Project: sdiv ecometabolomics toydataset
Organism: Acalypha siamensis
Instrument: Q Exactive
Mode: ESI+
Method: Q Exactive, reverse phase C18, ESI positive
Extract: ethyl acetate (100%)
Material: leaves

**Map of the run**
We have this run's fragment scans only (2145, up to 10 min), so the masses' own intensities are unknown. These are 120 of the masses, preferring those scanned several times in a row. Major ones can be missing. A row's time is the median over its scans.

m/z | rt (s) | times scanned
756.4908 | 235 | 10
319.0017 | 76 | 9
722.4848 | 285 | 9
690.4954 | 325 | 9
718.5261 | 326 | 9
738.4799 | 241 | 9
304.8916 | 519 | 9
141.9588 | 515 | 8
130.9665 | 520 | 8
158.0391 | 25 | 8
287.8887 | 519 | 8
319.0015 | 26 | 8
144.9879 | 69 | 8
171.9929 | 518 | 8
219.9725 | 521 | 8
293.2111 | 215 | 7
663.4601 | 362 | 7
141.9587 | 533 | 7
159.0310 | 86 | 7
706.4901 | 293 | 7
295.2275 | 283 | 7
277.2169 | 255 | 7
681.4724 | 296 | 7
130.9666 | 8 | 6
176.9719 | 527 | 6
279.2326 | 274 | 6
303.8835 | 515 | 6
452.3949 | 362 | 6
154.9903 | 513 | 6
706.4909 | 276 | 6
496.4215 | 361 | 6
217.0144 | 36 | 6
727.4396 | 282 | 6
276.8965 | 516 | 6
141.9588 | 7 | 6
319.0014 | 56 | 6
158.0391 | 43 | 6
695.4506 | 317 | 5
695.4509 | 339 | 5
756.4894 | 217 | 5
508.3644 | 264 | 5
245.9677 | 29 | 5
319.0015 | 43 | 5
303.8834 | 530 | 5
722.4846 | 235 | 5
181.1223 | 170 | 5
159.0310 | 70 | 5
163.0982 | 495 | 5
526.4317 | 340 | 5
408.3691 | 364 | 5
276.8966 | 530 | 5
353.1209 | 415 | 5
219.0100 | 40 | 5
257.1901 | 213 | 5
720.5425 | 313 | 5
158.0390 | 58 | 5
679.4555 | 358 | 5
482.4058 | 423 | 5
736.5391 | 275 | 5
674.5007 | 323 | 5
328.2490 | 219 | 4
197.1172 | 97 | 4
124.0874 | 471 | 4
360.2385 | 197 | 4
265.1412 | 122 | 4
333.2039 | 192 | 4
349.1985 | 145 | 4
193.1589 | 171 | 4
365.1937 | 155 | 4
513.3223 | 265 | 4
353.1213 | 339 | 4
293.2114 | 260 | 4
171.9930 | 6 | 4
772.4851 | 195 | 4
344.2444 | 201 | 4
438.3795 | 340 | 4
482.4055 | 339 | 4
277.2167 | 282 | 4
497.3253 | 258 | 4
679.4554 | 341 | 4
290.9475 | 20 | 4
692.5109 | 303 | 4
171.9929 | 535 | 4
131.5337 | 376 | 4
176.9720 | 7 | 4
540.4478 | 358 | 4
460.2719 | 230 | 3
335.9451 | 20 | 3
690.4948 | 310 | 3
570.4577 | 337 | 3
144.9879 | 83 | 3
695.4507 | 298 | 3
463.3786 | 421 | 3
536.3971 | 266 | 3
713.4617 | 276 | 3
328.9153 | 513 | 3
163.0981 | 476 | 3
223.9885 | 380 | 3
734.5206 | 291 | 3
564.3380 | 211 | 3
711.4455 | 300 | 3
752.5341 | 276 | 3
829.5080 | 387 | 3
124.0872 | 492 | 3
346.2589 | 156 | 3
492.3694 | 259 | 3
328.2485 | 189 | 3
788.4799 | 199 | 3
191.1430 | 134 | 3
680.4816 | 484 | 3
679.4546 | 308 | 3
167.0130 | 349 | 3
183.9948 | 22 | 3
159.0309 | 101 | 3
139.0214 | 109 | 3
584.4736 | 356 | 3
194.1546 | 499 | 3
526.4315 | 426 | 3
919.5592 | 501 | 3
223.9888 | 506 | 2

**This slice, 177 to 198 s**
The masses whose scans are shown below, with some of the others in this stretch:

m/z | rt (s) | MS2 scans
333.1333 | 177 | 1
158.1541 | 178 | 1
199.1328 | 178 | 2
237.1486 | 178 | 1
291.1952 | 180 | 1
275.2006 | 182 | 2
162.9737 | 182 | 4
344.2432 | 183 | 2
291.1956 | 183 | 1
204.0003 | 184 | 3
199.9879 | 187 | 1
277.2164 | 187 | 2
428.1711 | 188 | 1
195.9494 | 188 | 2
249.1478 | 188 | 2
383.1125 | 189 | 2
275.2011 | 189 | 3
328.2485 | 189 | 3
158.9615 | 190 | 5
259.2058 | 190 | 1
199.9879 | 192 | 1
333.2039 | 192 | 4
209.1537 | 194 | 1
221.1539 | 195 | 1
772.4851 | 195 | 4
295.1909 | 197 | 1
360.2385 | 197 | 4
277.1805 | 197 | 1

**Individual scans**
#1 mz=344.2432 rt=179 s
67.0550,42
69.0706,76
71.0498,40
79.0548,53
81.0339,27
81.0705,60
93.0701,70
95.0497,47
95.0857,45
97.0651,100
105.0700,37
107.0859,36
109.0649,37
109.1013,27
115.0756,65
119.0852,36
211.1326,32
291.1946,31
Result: Ion C18H34NO5+, likely [M+NH4]+ of C18H30O5; structure open. (p = 0.97).
Assigned peaks:
  67.0550 C5H7+
  69.0706 C5H9+
  71.0498 C4H7O+
  79.0548 C6H7+
  81.0339 C5H5O+
  81.0705 C6H9+
  93.0701 C7H9+
  95.0497 C6H7O+
  95.0857 C7H11+
  97.0651 C6H9O+
  105.0700 C8H9+
  107.0859 C8H11+
  109.0649 C7H9O+
  109.1013 C8H13+
  115.0756 C6H11O2+
  119.0852 C9H11+
  211.1326 C12H19O3+ (loss of C6H15NO2)

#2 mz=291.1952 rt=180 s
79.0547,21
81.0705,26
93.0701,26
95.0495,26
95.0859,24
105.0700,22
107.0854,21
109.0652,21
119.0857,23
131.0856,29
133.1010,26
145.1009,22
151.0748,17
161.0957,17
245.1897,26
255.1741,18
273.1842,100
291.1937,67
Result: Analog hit: 8-[3-oxo-2-[(E)-pent-2-enyl]cyclopenten-1-yl]octanoic acid | CCC=CCC1=C(CCCCCCCC(=O)O)CCC1=O | [M+H]+ | delta -2.0157 | -H2. (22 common, 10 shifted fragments) Formula C18H26O3, [M+H]+. Reads as two fewer hydrogens (one more ring or double bond). The link is tentative.
Assigned peaks:
  79.0547 C6H7+
  81.0705 C6H9+
  93.0701 C7H9+ (loss of C11H18O3)
  95.0495 C6H7O+ (loss of C12H20O2)
  95.0859 C7H11+ (loss of C11H16O3)
  105.0700 C8H9+ (loss of C10H18O3)
  107.0854 C8H11+ (loss of C10H16O3)
  109.0652 C7H9O+ (loss of C11H18O2)
  119.0857 C9H11+ (loss of C9H16O3)
  131.0856 C10H11+ (loss of C8H16O3)
  133.1010 C10H13+ (loss of C8H14O3)
  145.1009 C11H13+ (loss of C7H14O3)
  161.0957 C11H13O+ (loss of C7H14O2)
  245.1897 C17H25O+ (loss of CH2O2)
  255.1741 C18H23O+ (loss of 2 H2O)
  273.1842 C18H25O2+ (loss of H2O)
  291.1937 precursor

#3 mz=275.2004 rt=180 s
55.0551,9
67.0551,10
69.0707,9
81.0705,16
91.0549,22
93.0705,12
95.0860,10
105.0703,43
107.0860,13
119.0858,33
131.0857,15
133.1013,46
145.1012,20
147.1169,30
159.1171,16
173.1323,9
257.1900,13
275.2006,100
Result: Composition C18H27O2+; not identified further. (p = 1.00). Class: Fatty Acyls.
Assigned peaks:
  55.0551 C4H7+
  67.0551 C5H7+
  69.0707 C5H9+
  81.0705 C6H9+ (loss of C12H18O2)
  91.0549 C7H7+ (loss of C11H20O2)
  93.0705 C7H9+ (loss of C11H18O2)
  95.0860 C7H11+ (loss of C11H16O2)
  105.0703 C8H9+ (loss of C10H18O2)
  107.0860 C8H11+ (loss of C10H16O2)
  119.0858 C9H11+ (loss of C9H16O2)
  131.0857 C10H11+ (loss of C8H16O2)
  133.1013 C10H13+ (loss of C8H14O2)
  145.1012 C11H13+ (loss of C7H14O2)
  147.1169 C11H15+ (loss of C7H12O2)
  159.1171 C12H15+ (loss of C6H12O2)
  173.1323 C13H17+ (loss of C5H10O2)
  257.1900 C18H25O+ (loss of H2O)
  275.2006 precursor

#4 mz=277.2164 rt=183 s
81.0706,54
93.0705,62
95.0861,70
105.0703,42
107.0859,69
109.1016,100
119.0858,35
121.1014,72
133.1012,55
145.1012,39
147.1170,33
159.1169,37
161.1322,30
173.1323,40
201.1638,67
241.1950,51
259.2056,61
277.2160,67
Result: Composition C18H29O2+; not identified further. (p = 1.00).
Assigned peaks:
  81.0706 C6H9+ (loss of C12H20O2)
  93.0705 C7H9+ (loss of C11H20O2)
  95.0861 C7H11+ (loss of C11H18O2)
  105.0703 C8H9+ (loss of C10H20O2)
  107.0859 C8H11+ (loss of C10H18O2)
  109.1016 C8H13+ (loss of C10H16O2)
  119.0858 C9H11+ (loss of C9H18O2)
  121.1014 C9H13+ (loss of C9H16O2)
  133.1012 C10H13+ (loss of C8H16O2)
  145.1012 C11H13+ (loss of C7H16O2)
  147.1170 C11H15+ (loss of C7H14O2)
  159.1169 C12H15+ (loss of C6H14O2)
  161.1322 C12H17+ (loss of C6H12O2)
  173.1323 C13H17+ (loss of C5H12O2)
  201.1638 C15H21+ (loss of C3H8O2)
  241.1950 C18H25+ (loss of 2 H2O)
  259.2056 C18H27O+ (loss of H2O)
  277.2160 precursor

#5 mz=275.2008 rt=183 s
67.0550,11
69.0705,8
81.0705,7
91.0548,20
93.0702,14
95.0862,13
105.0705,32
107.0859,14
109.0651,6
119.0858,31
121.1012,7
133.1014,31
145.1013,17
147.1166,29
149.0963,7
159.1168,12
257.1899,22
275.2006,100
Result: Composition C18H27O2+; not identified further. (p = 1.00). Class: Fatty Acyls.
Assigned peaks:
  67.0550 C5H7+
  69.0705 C5H9+
  81.0705 C6H9+ (loss of C12H18O2)
  91.0548 C7H7+ (loss of C11H20O2)
  93.0702 C7H9+ (loss of C11H18O2)
  95.0862 C7H11+ (loss of C11H16O2)
  105.0705 C8H9+ (loss of C10H18O2)
  107.0859 C8H11+ (loss of C10H16O2)
  109.0651 C7H9O+ (loss of C11H18O)
  119.0858 C9H11+ (loss of C9H16O2)
  121.1012 C9H13+ (loss of C9H14O2)
  133.1014 C10H13+ (loss of C8H14O2)
  145.1013 C11H13+ (loss of C7H14O2)
  147.1166 C11H15+ (loss of C7H12O2)
  149.0963 C10H13O+ (loss of C8H14O)
  159.1168 C12H15+ (loss of C6H12O2)
  257.1899 C18H25O+ (loss of H2O)
  275.2006 precursor

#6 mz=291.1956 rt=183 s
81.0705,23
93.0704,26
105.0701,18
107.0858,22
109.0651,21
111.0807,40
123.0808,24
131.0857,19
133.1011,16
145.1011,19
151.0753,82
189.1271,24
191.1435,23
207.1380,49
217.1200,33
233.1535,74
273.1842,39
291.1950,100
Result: Composition C18H27O3+; not identified further. (p = 0.99).
Assigned peaks:
  81.0705 C6H9+
  93.0704 C7H9+ (loss of C11H18O3)
  105.0701 C8H9+ (loss of C10H18O3)
  107.0858 C8H11+ (loss of C10H16O3)
  109.0651 C7H9O+ (loss of C11H18O2)
  111.0807 C7H11O+ (loss of C11H16O2)
  123.0808 C8H11O+ (loss of C10H16O2)
  131.0857 C10H11+ (loss of C8H16O3)
  133.1011 C10H13+ (loss of C8H14O3)
  145.1011 C11H13+ (loss of C7H14O3)
  151.0753 C9H11O2+ (loss of C9H16O)
  189.1271 C13H17O+ (loss of C5H10O2)
  191.1435 C13H19O+ (loss of C5H8O2)
  207.1380 C13H19O2+ (loss of C5H8O)
  233.1535 C15H21O2+ (loss of C3H6O)
  273.1842 C18H25O2+ (loss of H2O)
  291.1950 precursor

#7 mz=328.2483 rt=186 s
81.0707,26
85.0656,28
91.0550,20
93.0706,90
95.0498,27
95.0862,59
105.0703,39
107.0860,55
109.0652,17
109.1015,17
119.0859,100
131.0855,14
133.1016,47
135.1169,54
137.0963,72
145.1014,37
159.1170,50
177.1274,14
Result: Ion C18H34NO4+, likely [M+NH4]+ of C18H30O4; structure open. (p = 0.96). Class: Prenol lipids.
Assigned peaks:
  81.0707 C6H9+
  85.0656 C5H9O+
  91.0550 C7H7+
  93.0706 C7H9+
  95.0498 C6H7O+
  95.0862 C7H11+
  105.0703 C8H9+
  107.0860 C8H11+
  109.0652 C7H9O+
  109.1015 C8H13+
  119.0859 C9H11+
  131.0855 C10H11+
  133.1016 C10H13+
  135.1169 C10H15+ (loss of C8H19NO4)
  137.0963 C9H13O+ (loss of C9H21NO3)
  145.1014 C11H13+
  159.1170 C12H15+
  177.1274 C12H17O+

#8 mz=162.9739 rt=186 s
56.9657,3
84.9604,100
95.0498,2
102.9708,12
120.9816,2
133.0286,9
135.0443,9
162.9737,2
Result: Probably not a sample metabolite as such: calcium adduct ion, CaC3H7O3S+. (p = 0.60)

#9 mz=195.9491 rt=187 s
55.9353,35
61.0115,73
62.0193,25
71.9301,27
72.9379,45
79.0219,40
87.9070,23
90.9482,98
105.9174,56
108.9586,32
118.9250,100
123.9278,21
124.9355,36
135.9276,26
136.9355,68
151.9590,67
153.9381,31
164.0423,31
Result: Reads as inorganic or metal-containing ion. (p = 0.80)

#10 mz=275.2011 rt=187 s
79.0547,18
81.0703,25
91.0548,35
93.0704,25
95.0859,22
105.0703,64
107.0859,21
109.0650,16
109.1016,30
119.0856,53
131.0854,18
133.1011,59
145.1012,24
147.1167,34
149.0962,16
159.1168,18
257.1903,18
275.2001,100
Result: Composition C18H27O2+; not identified further. (p = 1.00). Class: Fatty Acyls.
Assigned peaks:
  79.0547 C6H7+ (loss of C12H20O2)
  81.0703 C6H9+ (loss of C12H18O2)
  91.0548 C7H7+ (loss of C11H20O2)
  93.0704 C7H9+ (loss of C11H18O2)
  95.0859 C7H11+ (loss of C11H16O2)
  105.0703 C8H9+ (loss of C10H18O2)
  107.0859 C8H11+ (loss of C10H16O2)
  109.0650 C7H9O+ (loss of C11H18O)
  109.1016 C8H13+ (loss of C10H14O2)
  119.0856 C9H11+ (loss of C9H16O2)
  131.0854 C10H11+ (loss of C8H16O2)
  133.1011 C10H13+ (loss of C8H14O2)
  145.1012 C11H13+ (loss of C7H14O2)
  147.1167 C11H15+ (loss of C7H12O2)
  149.0962 C10H13O+ (loss of C8H14O)
  159.1168 C12H15+ (loss of C6H12O2)
  257.1903 C18H25O+ (loss of H2O)
  275.2001 precursor

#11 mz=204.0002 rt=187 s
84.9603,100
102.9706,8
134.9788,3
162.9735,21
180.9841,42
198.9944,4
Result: Reads as inorganic or metal-containing ion. (p = 0.80)

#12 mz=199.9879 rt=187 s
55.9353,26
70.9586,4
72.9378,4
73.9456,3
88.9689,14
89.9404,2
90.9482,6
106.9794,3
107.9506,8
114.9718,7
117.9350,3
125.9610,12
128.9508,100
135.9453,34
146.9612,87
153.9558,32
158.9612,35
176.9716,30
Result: Reads as inorganic or metal-containing ion. (p = 0.80)

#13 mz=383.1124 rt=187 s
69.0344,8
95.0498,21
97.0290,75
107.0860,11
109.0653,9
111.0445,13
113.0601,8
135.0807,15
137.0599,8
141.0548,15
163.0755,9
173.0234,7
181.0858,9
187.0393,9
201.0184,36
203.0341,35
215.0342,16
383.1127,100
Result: Ion C21H19O7+, likely [M+H]+ of C21H18O7; structure open. (p = 0.94). Class: Coumarins and derivatives.
Assigned peaks:
  69.0344 C4H5O+
  95.0498 C6H7O+
  97.0290 C5H5O2+
  107.0860 C8H11+
  109.0653 C7H9O+
  111.0445 C6H7O2+
  113.0601 C6H9O2+
  135.0807 C9H11O+
  137.0599 C8H9O2+
  141.0548 C7H9O3+
  163.0755 C10H11O2+
  181.0858 C10H13O3+
  187.0393 C11H7O3+ (loss of C10H12O4)
  203.0341 C11H7O4+ (loss of C10H12O3)
  215.0342 C12H7O4+ (loss of C9H12O3)
  383.1127 precursor

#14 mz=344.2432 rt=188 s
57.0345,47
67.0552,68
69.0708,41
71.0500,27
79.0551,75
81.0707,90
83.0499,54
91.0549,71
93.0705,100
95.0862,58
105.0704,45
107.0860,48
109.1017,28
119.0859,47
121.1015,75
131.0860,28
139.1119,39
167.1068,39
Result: Ion C18H34NO5+, likely [M+NH4]+ of C18H30O5; structure open. (p = 0.97).
Assigned peaks:
  57.0345 C3H5O+
  67.0552 C5H7+
  69.0708 C5H9+
  71.0500 C4H7O+
  79.0551 C6H7+
  81.0707 C6H9+
  83.0499 C5H7O+
  91.0549 C7H7+
  93.0705 C7H9+
  95.0862 C7H11+
  105.0704 C8H9+
  107.0860 C8H11+
  109.1017 C8H13+
  119.0859 C9H11+
  121.1015 C9H13+
  131.0860 C10H11+
  139.1119 C9H15O+
  167.1068 C10H15O2+ (loss of C8H19NO3)

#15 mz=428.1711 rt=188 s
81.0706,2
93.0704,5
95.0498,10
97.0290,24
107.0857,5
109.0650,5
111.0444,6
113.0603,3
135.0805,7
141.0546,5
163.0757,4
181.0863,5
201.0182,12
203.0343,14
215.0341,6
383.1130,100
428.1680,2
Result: Composition C23H26NO7+; not identified further. (p = 0.95). Class: Coumarins and derivatives.
Assigned peaks:
  93.0704 C7H9+
  95.0498 C6H7O+
  97.0290 C5H5O2+
  107.0857 C8H11+
  109.0650 C7H9O+
  111.0444 C6H7O2+
  135.0805 C9H11O+
  141.0546 C7H9O3+
  163.0757 C10H11O2+
  181.0863 C10H13O3+
  203.0343 C11H7O4+
  215.0341 C12H7O4+
  383.1130 C21H19O7+ (loss of C2H7N)
  428.1680 precursor

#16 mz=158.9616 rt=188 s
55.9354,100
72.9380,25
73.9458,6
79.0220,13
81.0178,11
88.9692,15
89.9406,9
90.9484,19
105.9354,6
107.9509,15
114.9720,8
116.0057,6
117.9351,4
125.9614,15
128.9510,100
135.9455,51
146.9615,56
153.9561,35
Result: Reads as salt cluster ion. (p = 0.80)

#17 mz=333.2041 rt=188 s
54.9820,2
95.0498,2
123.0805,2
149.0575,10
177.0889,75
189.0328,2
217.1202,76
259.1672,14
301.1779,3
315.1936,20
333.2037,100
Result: Appears at about the same time as scan 7, and together they fit one molecule, C18H30O4, as [M+NH4]+ there and [M+Na]+ here. So this ion is probably C18H30NaO4+.
Assigned peaks:
  149.0575 C7H10NaO2+ (loss of C11H20O2)
  177.0889 C9H14NaO2+ (loss of C9H16O2)
  217.1202 C12H18NaO2+ (loss of C6H12O2)
  259.1672 C15H24NaO2+ (loss of C3H6O2)
  315.1936 C18H28NaO3+ (loss of H2O)
  333.2037 precursor

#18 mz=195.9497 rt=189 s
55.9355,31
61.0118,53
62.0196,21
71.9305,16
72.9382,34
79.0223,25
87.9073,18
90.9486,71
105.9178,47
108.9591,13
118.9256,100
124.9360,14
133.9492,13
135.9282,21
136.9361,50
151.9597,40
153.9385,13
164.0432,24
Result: Reads as inorganic or metal-containing ion. (p = 0.80)

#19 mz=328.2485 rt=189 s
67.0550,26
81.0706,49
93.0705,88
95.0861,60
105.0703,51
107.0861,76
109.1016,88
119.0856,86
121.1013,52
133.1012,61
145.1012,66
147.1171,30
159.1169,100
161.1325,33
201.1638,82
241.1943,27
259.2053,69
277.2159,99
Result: Ion C18H34NO4+, likely [M+NH4]+ of C18H30O4; structure open. (p = 0.97). Class: Prenol lipids.
Assigned peaks:
  67.0550 C5H7+
  81.0706 C6H9+
  93.0705 C7H9+
  95.0861 C7H11+
  105.0703 C8H9+
  107.0861 C8H11+
  109.1016 C8H13+
  119.0856 C9H11+
  121.1013 C9H13+
  133.1012 C10H13+
  145.1012 C11H13+
  147.1171 C11H15+
  159.1169 C12H15+
  161.1325 C12H17+
  201.1638 C15H21+

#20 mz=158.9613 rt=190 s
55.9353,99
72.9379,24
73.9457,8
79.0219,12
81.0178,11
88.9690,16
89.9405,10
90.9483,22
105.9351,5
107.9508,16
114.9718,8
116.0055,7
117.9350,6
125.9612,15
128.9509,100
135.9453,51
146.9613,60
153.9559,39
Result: Reads as salt cluster ion. (p = 0.80)

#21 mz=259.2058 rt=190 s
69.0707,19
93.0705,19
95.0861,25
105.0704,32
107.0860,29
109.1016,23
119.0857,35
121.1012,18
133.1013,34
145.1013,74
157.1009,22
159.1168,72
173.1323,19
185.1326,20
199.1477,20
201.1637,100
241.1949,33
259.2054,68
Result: Composition C18H27O+; not identified further. (p = 1.00).
Assigned peaks:
  69.0707 C5H9+ (loss of C13H18O)
  93.0705 C7H9+ (loss of C11H18O)
  95.0861 C7H11+ (loss of C11H16O)
  105.0704 C8H9+ (loss of C10H18O)
  107.0860 C8H11+ (loss of C10H16O)
  109.1016 C8H13+ (loss of C10H14O)
  119.0857 C9H11+ (loss of C9H16O)
  121.1012 C9H13+ (loss of C9H14O)
  133.1013 C10H13+ (loss of C8H14O)
  145.1013 C11H13+ (loss of C7H14O)
  157.1009 C12H13+ (loss of C6H14O)
  159.1168 C12H15+ (loss of C6H12O)
  173.1323 C13H17+ (loss of C5H10O)
  185.1326 C14H17+ (loss of C4H10O)
  199.1477 C15H19+ (loss of C3H8O)
  201.1637 C15H21+ (loss of C3H6O)
  241.1949 C18H25+ (loss of H2O)
  259.2054 precursor

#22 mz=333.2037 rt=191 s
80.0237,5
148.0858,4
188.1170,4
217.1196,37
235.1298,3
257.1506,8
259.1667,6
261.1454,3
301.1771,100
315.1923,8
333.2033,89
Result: Comes out with scan 7, and together they fit one molecule, C18H30O4, as [M+NH4]+ there and [M+Na]+ here. That would make the ion C18H30NaO4+.
Assigned peaks:
  217.1196 C12H18NaO2+ (loss of C6H12O2)
  257.1506 C15H22NaO2+ (loss of C3H8O2)
  259.1667 C15H24NaO2+ (loss of C3H6O2)
  301.1771 C17H26NaO3+ (loss of CH4O)
  315.1923 C18H28NaO3+ (loss of H2O)
  333.2033 precursor

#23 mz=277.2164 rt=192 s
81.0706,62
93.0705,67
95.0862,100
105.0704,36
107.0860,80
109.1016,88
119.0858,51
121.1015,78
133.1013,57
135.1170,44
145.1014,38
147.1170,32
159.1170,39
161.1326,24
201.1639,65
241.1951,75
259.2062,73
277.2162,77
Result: Composition C18H29O2+; not identified further. (p = 1.00).
Assigned peaks:
  81.0706 C6H9+ (loss of C12H20O2)
  93.0705 C7H9+ (loss of C11H20O2)
  95.0862 C7H11+ (loss of C11H18O2)
  105.0704 C8H9+ (loss of C10H20O2)
  107.0860 C8H11+ (loss of C10H18O2)
  109.1016 C8H13+ (loss of C10H16O2)
  119.0858 C9H11+ (loss of C9H18O2)
  121.1015 C9H13+ (loss of C9H16O2)
  133.1013 C10H13+ (loss of C8H16O2)
  135.1170 C10H15+ (loss of C8H14O2)
  145.1014 C11H13+ (loss of C7H16O2)
  147.1170 C11H15+ (loss of C7H14O2)
  159.1170 C12H15+ (loss of C6H14O2)
  161.1326 C12H17+ (loss of C6H12O2)
  201.1639 C15H21+ (loss of C3H8O2)
  241.1951 C18H25+ (loss of 2 H2O)
  259.2062 C18H27O+ (loss of H2O)
  277.2162 precursor

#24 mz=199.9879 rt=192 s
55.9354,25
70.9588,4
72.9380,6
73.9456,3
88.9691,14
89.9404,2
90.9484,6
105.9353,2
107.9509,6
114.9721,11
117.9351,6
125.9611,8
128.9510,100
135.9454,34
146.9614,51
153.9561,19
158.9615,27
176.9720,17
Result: Reads as inorganic or metal-containing ion. (p = 0.80)

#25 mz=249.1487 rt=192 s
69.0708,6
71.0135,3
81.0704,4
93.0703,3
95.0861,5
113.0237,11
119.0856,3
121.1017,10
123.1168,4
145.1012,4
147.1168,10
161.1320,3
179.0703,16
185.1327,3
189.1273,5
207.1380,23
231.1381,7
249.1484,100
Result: Composition C15H21O3+; not identified further. (p = 1.00).
Assigned peaks:
  69.0708 C5H9+ (loss of C10H12O3)
  71.0135 C3H3O2+ (loss of C12H18O)
  81.0704 C6H9+ (loss of C9H12O3)
  93.0703 C7H9+ (loss of C8H12O3)
  95.0861 C7H11+ (loss of C8H10O3)
  113.0237 C5H5O3+ (loss of C10H16)
  119.0856 C9H11+ (loss of C6H10O3)
  121.1017 C9H13+ (loss of C6H8O3)
  123.1168 C9H15+ (loss of C6H6O3)
  145.1012 C11H13+ (loss of C4H8O3)
  147.1168 C11H15+ (loss of C4H6O3)
  161.1320 C12H17+ (loss of C3H4O3)
  179.0703 C10H11O3+ (loss of C5H10)
  185.1327 C14H17+ (loss of CH2O2 + H2O)
  189.1273 C13H17O+ (loss of C2H4O2)
  207.1380 C13H19O2+ (loss of C2H2O)
  231.1381 C15H19O2+ (loss of H2O)
  249.1484 precursor

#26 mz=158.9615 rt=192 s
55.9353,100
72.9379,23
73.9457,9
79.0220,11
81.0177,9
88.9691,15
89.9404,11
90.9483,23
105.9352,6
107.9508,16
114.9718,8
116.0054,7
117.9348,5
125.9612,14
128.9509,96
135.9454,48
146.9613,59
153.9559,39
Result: Reads as salt cluster ion. (p = 0.80)

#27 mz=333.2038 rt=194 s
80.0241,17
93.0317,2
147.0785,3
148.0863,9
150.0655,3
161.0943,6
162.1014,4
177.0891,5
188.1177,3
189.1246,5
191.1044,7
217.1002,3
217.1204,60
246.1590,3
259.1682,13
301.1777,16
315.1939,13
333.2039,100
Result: Elutes with scan 7, and the two masses fit one molecule, C18H30O4, as [M+NH4]+ there and [M+Na]+ here. So this ion is probably C18H30NaO4+.
Assigned peaks:
  147.0785 C8H12NaO+ (loss of C10H18O3)
  161.0943 C9H14NaO+ (loss of C9H16O3)
  177.0891 C9H14NaO2+ (loss of C9H16O2)
  189.1246 C11H18NaO+ (loss of C7H12O3)
  191.1044 C10H16NaO2+ (loss of C8H14O2)
  217.1204 C12H18NaO2+ (loss of C6H12O2)
  259.1682 C15H24NaO2+ (loss of C3H6O2)
  301.1777 C17H26NaO3+ (loss of CH4O)
  315.1939 C18H28NaO3+ (loss of H2O)
  333.2039 precursor

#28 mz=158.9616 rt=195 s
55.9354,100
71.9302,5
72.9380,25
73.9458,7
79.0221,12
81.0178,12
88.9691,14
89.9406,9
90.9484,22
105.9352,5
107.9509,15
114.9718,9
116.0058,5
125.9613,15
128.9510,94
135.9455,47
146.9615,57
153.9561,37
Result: Reads as salt cluster ion. (p = 0.80)

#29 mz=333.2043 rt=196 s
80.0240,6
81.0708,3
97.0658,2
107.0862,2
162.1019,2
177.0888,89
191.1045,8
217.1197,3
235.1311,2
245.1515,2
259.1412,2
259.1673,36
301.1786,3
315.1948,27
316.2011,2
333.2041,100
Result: Appears at about the same time as scan 7, and the two masses fit one molecule, C18H30O4, as [M+NH4]+ there and [M+Na]+ here. That would make the ion C18H30NaO4+.
Assigned peaks:
  177.0888 C9H14NaO2+ (loss of C9H16O2)
  191.1045 C10H16NaO2+ (loss of C8H14O2)
  259.1673 C15H24NaO2+ (loss of C3H6O2)
  315.1948 C18H28NaO3+ (loss of H2O)
  333.2041 precursor

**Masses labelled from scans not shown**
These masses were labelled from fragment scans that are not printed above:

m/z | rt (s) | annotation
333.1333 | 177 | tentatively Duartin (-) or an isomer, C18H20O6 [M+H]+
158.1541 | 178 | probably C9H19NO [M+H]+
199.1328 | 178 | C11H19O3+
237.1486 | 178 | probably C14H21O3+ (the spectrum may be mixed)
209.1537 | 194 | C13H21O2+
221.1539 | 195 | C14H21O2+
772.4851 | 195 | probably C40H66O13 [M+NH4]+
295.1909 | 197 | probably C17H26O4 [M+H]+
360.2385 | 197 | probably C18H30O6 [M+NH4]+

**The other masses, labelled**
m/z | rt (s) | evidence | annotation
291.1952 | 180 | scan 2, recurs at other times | probably C18H26O3 [M+H]+ (perhaps background, or a peak's tail)
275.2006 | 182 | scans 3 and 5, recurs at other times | C18H27O2+ (perhaps background, or a peak's tail)
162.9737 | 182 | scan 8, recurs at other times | probably a calcium adduct ion (perhaps background, or a peak's tail)
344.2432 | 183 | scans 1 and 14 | probably C18H30O5 [M+NH4]+
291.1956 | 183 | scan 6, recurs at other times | C18H27O3+ (perhaps background, or a peak's tail)
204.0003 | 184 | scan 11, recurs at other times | probably an inorganic or metal-containing ion (perhaps background, or a peak's tail)
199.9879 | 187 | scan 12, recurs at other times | probably an inorganic or metal-containing ion (perhaps background, or a peak's tail)
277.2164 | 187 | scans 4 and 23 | C18H29O2+
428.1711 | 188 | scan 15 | C23H26NO7+
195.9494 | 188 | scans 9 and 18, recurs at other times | probably an inorganic or metal-containing ion (perhaps background, or a peak's tail)
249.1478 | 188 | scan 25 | C15H21O3+
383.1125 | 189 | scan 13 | probably C21H18O7 [M+H]+
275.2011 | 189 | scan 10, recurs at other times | C18H27O2+ (perhaps background, or a peak's tail)
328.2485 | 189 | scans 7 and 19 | probably C18H30O4 [M+NH4]+
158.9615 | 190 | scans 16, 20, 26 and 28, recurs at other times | probably a salt cluster ion (perhaps background, or a peak's tail)
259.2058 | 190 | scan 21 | C18H27O+
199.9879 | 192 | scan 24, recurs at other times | probably an inorganic or metal-containing ion (perhaps background, or a peak's tail)
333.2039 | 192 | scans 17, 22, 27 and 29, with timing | probably [M+Na]+ of the molecule that gives 328.2485 (C18H30O4)
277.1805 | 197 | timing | probably [M+H-H2O]+ of the molecule that gives 295.1909 (C17H26O4)

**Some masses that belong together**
- At 189 s, 2 masses probably come from one molecule, C18H30O4: 328.2485 [M+NH4]+ and 333.2039 [M+Na]+.
- At 197 s, 2 masses probably come from one molecule, C17H26O4: 295.1909 [M+H]+ and 277.1805 [M+H-H2O]+.